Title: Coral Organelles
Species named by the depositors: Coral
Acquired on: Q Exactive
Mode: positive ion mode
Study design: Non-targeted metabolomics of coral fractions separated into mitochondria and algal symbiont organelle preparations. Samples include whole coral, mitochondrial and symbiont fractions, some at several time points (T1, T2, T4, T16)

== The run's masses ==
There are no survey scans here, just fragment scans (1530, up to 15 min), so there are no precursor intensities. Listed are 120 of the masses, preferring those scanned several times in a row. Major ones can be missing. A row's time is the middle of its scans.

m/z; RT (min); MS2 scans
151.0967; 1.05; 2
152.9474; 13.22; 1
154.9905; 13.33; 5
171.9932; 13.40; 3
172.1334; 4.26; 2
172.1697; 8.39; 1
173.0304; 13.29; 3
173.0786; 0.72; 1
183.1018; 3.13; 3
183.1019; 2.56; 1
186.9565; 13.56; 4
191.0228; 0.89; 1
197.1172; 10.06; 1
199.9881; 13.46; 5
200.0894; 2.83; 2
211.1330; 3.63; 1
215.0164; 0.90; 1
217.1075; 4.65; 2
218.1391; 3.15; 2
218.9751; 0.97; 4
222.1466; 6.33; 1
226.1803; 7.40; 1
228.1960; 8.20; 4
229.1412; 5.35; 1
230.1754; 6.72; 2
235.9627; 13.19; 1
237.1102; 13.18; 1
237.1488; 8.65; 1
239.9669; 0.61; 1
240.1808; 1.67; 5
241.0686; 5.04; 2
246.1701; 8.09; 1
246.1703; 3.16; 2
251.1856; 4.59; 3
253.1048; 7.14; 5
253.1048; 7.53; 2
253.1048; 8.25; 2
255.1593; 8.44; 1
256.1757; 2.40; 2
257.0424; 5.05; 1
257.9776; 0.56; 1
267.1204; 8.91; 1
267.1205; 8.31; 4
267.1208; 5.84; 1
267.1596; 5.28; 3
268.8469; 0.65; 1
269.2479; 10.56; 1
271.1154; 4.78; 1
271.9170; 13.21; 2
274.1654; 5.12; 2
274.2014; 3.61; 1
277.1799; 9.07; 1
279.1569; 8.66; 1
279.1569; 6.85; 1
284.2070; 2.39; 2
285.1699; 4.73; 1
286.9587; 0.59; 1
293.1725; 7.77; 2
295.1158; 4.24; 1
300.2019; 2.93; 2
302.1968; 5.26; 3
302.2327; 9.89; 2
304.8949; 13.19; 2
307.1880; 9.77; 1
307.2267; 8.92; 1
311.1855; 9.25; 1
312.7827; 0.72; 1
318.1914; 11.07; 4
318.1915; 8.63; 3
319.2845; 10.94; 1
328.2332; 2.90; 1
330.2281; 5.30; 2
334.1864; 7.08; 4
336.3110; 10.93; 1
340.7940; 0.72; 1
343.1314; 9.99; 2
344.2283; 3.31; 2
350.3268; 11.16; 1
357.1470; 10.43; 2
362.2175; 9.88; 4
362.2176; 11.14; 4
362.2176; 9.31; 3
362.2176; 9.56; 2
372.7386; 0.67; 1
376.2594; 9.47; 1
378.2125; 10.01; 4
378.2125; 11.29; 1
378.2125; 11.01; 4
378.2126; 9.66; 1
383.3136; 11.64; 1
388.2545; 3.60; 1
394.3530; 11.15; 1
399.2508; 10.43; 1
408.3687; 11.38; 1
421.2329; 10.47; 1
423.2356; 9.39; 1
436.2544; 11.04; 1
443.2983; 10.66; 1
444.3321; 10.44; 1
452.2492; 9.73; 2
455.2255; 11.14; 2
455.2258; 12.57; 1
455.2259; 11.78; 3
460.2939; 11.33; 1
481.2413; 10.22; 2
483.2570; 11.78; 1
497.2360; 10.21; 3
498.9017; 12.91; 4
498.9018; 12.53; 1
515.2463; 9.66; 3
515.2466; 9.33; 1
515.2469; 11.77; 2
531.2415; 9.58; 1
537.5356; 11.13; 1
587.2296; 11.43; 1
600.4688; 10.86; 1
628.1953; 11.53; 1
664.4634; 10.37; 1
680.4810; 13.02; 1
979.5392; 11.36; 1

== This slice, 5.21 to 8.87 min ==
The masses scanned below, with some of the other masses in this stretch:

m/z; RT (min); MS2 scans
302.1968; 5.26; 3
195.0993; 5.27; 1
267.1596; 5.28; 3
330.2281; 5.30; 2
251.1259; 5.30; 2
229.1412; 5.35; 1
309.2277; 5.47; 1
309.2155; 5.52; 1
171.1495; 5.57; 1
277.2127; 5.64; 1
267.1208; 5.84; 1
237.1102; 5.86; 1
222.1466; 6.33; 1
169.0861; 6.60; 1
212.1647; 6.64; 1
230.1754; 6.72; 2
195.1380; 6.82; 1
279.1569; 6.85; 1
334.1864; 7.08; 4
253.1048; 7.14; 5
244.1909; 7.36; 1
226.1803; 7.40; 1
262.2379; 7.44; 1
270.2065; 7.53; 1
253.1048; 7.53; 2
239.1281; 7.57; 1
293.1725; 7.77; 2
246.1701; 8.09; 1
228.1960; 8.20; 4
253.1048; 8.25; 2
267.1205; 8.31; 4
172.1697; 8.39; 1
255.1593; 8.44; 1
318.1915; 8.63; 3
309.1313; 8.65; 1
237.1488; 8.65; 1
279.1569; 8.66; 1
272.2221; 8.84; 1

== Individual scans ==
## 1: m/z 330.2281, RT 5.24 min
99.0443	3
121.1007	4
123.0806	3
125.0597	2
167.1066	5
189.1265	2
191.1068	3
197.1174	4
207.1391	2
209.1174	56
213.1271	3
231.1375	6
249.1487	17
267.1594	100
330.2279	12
Likely Arteether, CCOC1OC2OC3(C)CCC4C(C)CCC(C1C)C24OO3 (C17H28O5, [M+NH4]+). Likely class: Prenol lipids.
Peak assignments: 167.1066 C10H15O2+; 197.1174 C11H17O3+; 231.1375 C15H19O2+; 249.1487 C15H21O3+; 267.1594 C15H23O4+ (piece *C1OC2OC3(C)CCC4C(C)CCC(C1C)C24OO3); 330.2279 C17H32NO5+ (precursor)
Candidates for C17H28O5 [M+NH4]+, with the chance of each: Arteether, CCOC1OC2OC3(C)CCC4C(C)CCC(C1C)C24OO3, p=0.87; other, p=0.13

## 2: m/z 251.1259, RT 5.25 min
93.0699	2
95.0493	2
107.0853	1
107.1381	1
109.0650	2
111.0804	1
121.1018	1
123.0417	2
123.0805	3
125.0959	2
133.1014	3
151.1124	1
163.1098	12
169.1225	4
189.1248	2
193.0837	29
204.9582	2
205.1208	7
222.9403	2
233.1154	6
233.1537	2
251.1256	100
Likely formula C12H20O4 ([M+Na]+, ion C12H20NaO4+). This scan alone may not settle the call.
Peak assignments: 93.0699 C7H9+; 95.0493 C6H7O+; 109.0650 C7H9O+; 111.0804 C7H11O+; 125.0959 C8H13O+; 133.1014 C10H13+; 151.1124 C10H15O+; 163.1098 C9H16NaO+; 169.1225 C10H17O2+; 189.1248 C11H18NaO+; 193.0837 C9H14NaO3+; 205.1208 C11H18NaO2+; 233.1154 C12H18NaO3+; 251.1256 C12H20NaO4+ (precursor)

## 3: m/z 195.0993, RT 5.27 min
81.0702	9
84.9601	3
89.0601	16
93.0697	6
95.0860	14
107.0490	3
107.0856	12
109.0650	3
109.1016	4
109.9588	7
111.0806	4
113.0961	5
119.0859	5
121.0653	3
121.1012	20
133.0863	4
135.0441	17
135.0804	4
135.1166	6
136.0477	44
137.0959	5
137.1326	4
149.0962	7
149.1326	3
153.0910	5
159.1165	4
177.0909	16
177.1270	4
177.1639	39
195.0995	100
Best ion formula, uncertain: C9H16NaO3+. This spectrum alone may not be enough to confirm it.

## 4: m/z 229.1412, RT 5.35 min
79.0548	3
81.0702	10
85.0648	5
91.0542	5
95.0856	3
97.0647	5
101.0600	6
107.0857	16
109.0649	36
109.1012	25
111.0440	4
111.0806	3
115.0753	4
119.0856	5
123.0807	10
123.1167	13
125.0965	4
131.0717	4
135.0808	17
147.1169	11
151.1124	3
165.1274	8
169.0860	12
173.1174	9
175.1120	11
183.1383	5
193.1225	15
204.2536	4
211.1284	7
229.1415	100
Best structure, with high confidence: Triethylene glycol monobutyl ether, CCCCOCCOCCOCCO (C10H22O4, [M+Na]+). Likely class: Organooxygen compounds. This ion alone may not settle the call.
Peak assignments: 79.0548 C6H7+; 81.0702 C6H9+; 85.0648 C5H9O+; 91.0542 C7H7+; 95.0856 C7H11+; 97.0647 C6H9O+; 101.0600 C5H9O2+; 107.0857 C8H11+; 109.0649 C7H9O+; 109.1012 C8H13+; 111.0806 C7H11O+; 115.0753 C6H11O2+; 119.0856 C9H11+; 123.1167 C9H15+; 125.0965 C8H13O+; 151.1124 C10H15O+; 173.1174 C9H17O3+; 229.1415 C10H22NaO4+ (precursor)

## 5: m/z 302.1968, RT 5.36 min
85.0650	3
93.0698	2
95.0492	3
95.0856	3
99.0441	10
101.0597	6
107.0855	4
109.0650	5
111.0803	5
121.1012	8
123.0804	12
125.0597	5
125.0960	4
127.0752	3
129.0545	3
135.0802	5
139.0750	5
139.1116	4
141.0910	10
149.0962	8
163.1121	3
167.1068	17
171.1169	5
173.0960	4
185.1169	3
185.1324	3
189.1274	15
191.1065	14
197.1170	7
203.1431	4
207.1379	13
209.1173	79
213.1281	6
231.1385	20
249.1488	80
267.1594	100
Ion formula C15H28NO5+; adduct and structure open.
Peak assignments: 99.0441 C5H7O2+; 101.0597 C5H9O2+; 107.0855 C8H11+; 109.0650 C7H9O+; 111.0803 C7H11O+; 121.1012 C9H13+; 125.0597 C7H9O2+; 125.0960 C8H13O+; 135.0802 C9H11O+; 139.0750 C8H11O2+; 139.1116 C9H15O+; 141.0910 C8H13O2+; 149.0962 C10H13O+; 167.1068 C10H15O2+; 171.1169 C13H15+; 173.0960 C12H13O+; 189.1274 C13H17O+; 191.1065 C12H15O2+; 197.1170 C11H17O3+; 203.1431 C14H19O+; 207.1379 C13H19O2+; 209.1173 C12H17O3+; 213.1281 C15H17O+; 231.1385 C15H19O2+; 249.1488 C15H21O3+; 267.1594 C15H23O4+

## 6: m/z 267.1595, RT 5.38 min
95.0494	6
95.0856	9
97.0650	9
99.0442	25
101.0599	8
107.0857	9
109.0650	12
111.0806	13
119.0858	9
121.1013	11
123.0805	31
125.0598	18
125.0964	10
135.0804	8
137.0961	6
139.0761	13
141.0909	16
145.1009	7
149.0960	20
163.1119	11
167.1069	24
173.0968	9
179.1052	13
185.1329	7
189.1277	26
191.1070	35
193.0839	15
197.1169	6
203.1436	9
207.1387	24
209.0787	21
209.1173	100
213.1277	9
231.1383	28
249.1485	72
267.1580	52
Ion formula C15H23O4+; adduct and structure open.
Peak assignments: 95.0494 C6H7O+; 95.0856 C7H11+; 97.0650 C6H9O+; 99.0442 C5H7O2+; 101.0599 C5H9O2+; 107.0857 C8H11+; 109.0650 C7H9O+; 111.0806 C7H11O+; 119.0858 C9H11+; 121.1013 C9H13+; 125.0598 C7H9O2+; 125.0964 C8H13O+; 135.0804 C9H11O+; 137.0961 C9H13O+; 139.0761 C8H11O2+; 141.0909 C8H13O2+; 145.1009 C11H13+; 149.0960 C10H13O+; 163.1119 C11H15O+; 167.1069 C10H15O2+; 173.0968 C12H13O+; 185.1329 C14H17+; 189.1277 C13H17O+; 191.1070 C12H15O2+; 197.1169 C11H17O3+; 203.1436 C14H19O+; 207.1387 C13H19O2+; 209.1173 C12H17O3+; 213.1277 C15H17O+; 231.1383 C15H19O2+; 249.1485 C15H21O3+; 267.1580 C15H23O4+ (precursor)

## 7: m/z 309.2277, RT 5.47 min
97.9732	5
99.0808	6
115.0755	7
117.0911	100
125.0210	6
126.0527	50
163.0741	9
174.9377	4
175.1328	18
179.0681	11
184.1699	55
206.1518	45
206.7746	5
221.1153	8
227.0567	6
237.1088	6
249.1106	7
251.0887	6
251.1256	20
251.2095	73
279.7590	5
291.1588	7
Ion formula C15H33O6+; adduct and structure open. This scan alone may not settle the call.

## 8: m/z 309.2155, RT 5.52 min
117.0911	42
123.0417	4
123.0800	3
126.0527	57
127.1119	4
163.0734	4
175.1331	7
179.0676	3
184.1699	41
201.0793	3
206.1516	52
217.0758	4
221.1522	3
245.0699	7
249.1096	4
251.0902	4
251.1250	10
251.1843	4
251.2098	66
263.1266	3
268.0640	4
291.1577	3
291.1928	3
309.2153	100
[M+Na]+ of C15H30N2O3; best candidate, uncertain: carboxymethyl-dimethyl-[3-(octanoylamino)propyl]azanium, CCCCCCCC(=O)NCCC[N+](C)(C)CC(=O)[O-]. Likely class: Carboxylic acids and derivatives.
Peak assignments: 117.0911 C6H13O2+; 126.0527 C4H9NNaO2+; 127.1119 C8H15O+; 163.0734 C8H12NaO2+; 175.1331 C9H19O3+; 179.0676 C8H12NaO3+; 184.1699 C11H22NO+; 206.1516 C11H21NNaO+; 221.1522 C12H22NaO2+; 251.2098 C13H28N2NaO+; 309.2153 C15H30N2NaO3+ (precursor)
Candidates for C15H30N2O3 [M+Na]+, with the chance of each: carboxymethyl-dimethyl-[3-(octanoylamino)propyl]azanium, CCCCCCCC(=O)NCCC[N+](C)(C)CC(=O)[O-], p=0.68; other, p=0.32

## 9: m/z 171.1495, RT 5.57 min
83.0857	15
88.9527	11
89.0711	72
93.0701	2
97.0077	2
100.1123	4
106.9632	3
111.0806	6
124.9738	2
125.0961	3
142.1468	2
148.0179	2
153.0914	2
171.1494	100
Likely formula C9H18N2O ([M+H]+, ion C9H19N2O+).
Peak assignments: 83.0857 C6H11+; 89.0711 C3H9N2O+; 100.1123 C6H14N+; 111.0806 C7H11O+; 125.0961 C8H13O+; 171.1494 C9H19N2O+ (precursor)
Candidates for C9H18N2O [M+H]+, with the chance of each: 2-amino-N-cyclohexylpropanamide, CC(N)C(=O)NC1CCCCC1, p=0.08; 2-(methylamino)-N-(1-methylcyclopentyl)acetamide, CNCC(=O)NC1(C)CCCC1, p=0.04; 1-Cyclohexyl-3-ethylurea, CCNC(=O)NC1CCCCC1, p=0.04; other, p=0.84

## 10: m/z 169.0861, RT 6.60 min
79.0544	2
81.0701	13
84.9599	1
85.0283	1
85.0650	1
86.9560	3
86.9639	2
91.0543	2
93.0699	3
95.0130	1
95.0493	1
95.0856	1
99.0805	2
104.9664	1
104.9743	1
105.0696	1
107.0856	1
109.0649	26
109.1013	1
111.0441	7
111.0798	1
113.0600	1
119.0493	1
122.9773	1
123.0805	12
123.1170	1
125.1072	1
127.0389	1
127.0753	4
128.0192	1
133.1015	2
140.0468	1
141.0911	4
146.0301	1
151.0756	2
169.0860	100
Likely formula C9H12O3 ([M+H]+, ion C9H13O3+).
Peak assignments: 79.0544 C6H7+; 81.0701 C6H9+; 91.0543 C7H7+; 93.0699 C7H9+; 95.0856 C7H11+; 99.0805 C6H11O+; 109.0649 C7H9O+; 111.0441 C6H7O2+; 127.0753 C7H11O2+; 141.0911 C8H13O2+; 151.0756 C9H11O2+; 169.0860 C9H13O3+ (precursor)
Candidates for C9H12O3 [M+H]+, with the chance of each: 3-methyl-2-(3-oxobutyl)-2H-furan-5-one, CC(=O)CCC1OC(=O)C=C1C, p=0.40; 3,5-dimethyl-5-(2-oxopropyl)furan-2-one, CC(=O)CC1(C)C=C(C)C(=O)O1, p=0.10; CC(=O)CCC1=C(C)COC1=O (in silico), p=0.05; other, p=0.45

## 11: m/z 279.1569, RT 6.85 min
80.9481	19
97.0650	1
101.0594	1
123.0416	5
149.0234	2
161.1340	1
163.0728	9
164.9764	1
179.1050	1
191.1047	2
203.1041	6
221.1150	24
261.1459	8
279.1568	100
Likely formula C14H24O4 ([M+Na]+, ion C14H24NaO4+).
Peak assignments: 97.0650 C6H9O+; 163.0728 C8H12NaO2+; 179.1050 C9H16NaO2+; 191.1047 C10H16NaO2+; 203.1041 C11H16NaO2+; 221.1150 C11H18NaO3+; 261.1459 C14H22NaO3+; 279.1568 C14H24NaO4+ (precursor)

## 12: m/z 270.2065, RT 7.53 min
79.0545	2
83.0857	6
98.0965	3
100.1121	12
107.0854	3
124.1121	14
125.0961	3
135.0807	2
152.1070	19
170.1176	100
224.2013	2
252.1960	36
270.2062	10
Likely formula C15H27NO3 ([M+H]+, ion C15H28NO3+).
Peak assignments: 83.0857 C6H11+; 100.1121 C6H14N+; 124.1121 C8H14N+; 152.1070 C9H14NO+; 170.1176 C9H16NO2+; 252.1960 C15H26NO2+; 270.2062 C15H28NO3+ (precursor)

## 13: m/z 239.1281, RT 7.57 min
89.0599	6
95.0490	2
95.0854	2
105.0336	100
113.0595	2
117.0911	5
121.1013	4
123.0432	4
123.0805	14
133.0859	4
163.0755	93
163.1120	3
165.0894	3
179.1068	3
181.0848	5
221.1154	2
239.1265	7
Likely formula C13H18O4 ([M+H]+, ion C13H19O4+). Likely class: Benzene and substituted derivatives.
Peak assignments: 89.0599 C4H9O2+; 105.0336 C7H5O+; 117.0911 C6H13O2+; 121.1013 C9H13+; 163.0755 C10H11O2+; 239.1265 C13H19O4+ (precursor)

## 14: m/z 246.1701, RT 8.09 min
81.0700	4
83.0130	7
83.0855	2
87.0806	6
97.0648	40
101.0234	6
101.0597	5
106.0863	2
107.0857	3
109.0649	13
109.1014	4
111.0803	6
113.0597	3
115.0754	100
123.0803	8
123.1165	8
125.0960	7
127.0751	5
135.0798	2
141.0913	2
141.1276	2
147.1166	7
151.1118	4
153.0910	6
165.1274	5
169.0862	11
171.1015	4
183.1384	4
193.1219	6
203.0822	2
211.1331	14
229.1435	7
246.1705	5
Ion formula C12H24NO4+; adduct and structure open.
Peak assignments: 83.0130 C4H3O2+; 87.0806 C5H11O+; 97.0648 C6H9O+; 101.0234 C4H5O3+; 101.0597 C5H9O2+; 109.0649 C7H9O+; 109.1014 C8H13+; 111.0803 C7H11O+; 115.0754 C6H11O2+; 123.1165 C9H15+; 125.0960 C8H13O+; 127.0751 C7H11O2+; 147.1166 C11H15+; 151.1118 C10H15O+; 153.0910 C9H13O2+; 165.1274 C11H17O+; 169.0862 C9H13O3+; 183.1384 C11H19O2+; 193.1219 C12H17O2+; 211.1331 C12H19O3+; 229.1435 C12H21O4+; 246.1705 C12H24NO4+ (precursor)

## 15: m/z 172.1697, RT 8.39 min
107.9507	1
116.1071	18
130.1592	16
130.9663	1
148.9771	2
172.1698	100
Likely formula C10H21NO ([M+H]+, ion C10H22NO+). Likely class: Carboxylic acids and derivatives.
Peak assignments: 116.1071 C6H14NO+; 130.1592 C8H20N+; 172.1698 C10H22NO+ (precursor)
Candidates for C10H21NO [M+H]+, with the chance of each: N,N-Dibutylacetamide, CCCCN(CCCC)C(C)=O, p=0.17; other, p=0.83

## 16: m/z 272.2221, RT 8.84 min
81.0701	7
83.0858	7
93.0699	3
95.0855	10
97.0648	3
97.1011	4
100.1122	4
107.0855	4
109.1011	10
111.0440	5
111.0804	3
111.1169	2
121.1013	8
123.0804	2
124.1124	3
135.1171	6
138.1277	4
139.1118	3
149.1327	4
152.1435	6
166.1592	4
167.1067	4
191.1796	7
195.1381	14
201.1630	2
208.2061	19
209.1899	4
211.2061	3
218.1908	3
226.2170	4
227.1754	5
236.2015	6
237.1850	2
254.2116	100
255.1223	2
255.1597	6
Likely formula C15H29NO3 ([M+H]+, ion C15H30NO3+).
Peak assignments: 81.0701 C6H9+; 83.0858 C6H11+; 95.0855 C7H11+; 100.1122 C6H14N+; 107.0855 C8H11+; 109.1011 C8H13+; 111.0440 C6H7O2+; 121.1013 C9H13+; 135.1171 C10H15+; 149.1327 C11H17+; 152.1435 C10H18N+; 166.1592 C11H20N+; 191.1796 C14H23+; 195.1381 C12H19O2+; 208.2061 C14H26N+; 209.1899 C14H25O+; 226.2170 C14H28NO+; 236.2015 C15H26NO+; 254.2116 C15H28NO2+
Candidates for C15H29NO3 [M+H]+, with the chance of each: 15-amino-15-oxopentadecanoic acid, NC(=O)CCCCCCCCCCCCCC(=O)O (in silico), p=0.16; other, p=0.84

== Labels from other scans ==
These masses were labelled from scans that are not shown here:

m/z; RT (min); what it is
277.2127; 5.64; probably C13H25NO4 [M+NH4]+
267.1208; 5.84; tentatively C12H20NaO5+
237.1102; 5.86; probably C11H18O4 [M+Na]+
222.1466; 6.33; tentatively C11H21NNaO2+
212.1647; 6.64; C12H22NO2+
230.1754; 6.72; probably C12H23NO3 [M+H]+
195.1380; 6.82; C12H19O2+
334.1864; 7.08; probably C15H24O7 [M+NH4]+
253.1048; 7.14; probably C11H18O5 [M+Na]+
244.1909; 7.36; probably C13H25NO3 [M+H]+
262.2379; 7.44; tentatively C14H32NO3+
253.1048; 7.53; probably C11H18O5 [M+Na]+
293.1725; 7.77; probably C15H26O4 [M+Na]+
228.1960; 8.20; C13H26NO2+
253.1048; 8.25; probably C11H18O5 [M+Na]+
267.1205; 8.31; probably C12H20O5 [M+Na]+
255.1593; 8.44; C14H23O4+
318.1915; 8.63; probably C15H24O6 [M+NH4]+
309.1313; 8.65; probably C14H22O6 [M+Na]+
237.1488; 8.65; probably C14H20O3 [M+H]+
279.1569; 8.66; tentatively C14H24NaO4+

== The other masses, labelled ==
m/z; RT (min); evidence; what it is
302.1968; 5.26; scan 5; C15H28NO5+
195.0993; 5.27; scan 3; tentatively C9H16NaO3+
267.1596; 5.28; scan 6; C15H23O4+
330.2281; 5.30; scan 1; likely Arteether, C17H28O5 [M+NH4]+
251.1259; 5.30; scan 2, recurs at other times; probably C12H20O4 [M+Na]+ (perhaps background, or a peak's tail)
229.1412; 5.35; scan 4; likely Triethylene glycol monobutyl ether, C10H22O4 [M+Na]+, usually a lab contaminant
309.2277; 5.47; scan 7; probably C15H33O6+
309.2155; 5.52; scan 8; tentatively carboxymethyl-dimethyl-[3-(octanoylamino)propyl]azanium, C15H30N2O3 [M+Na]+, usually a lab contaminant
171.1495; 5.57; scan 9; probably C9H18N2O [M+H]+
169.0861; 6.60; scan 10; probably C9H12O3 [M+H]+
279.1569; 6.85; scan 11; probably C14H24O4 [M+Na]+
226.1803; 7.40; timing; probably [M+H-H2O]+ of the molecule that gives 244.1909 (C13H25NO3)
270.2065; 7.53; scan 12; probably C15H27NO3 [M+H]+
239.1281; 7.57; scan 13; probably C13H18O4 [M+H]+
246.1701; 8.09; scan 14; C12H24NO4+
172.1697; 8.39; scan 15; probably C10H21NO [M+H]+
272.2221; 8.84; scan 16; probably C15H29NO3 [M+H]+

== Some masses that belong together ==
- At 7.36 min, 2 masses probably come from one molecule, C13H25NO3: 244.1909 [M+H]+ and 226.1803 [M+H-H2O]+.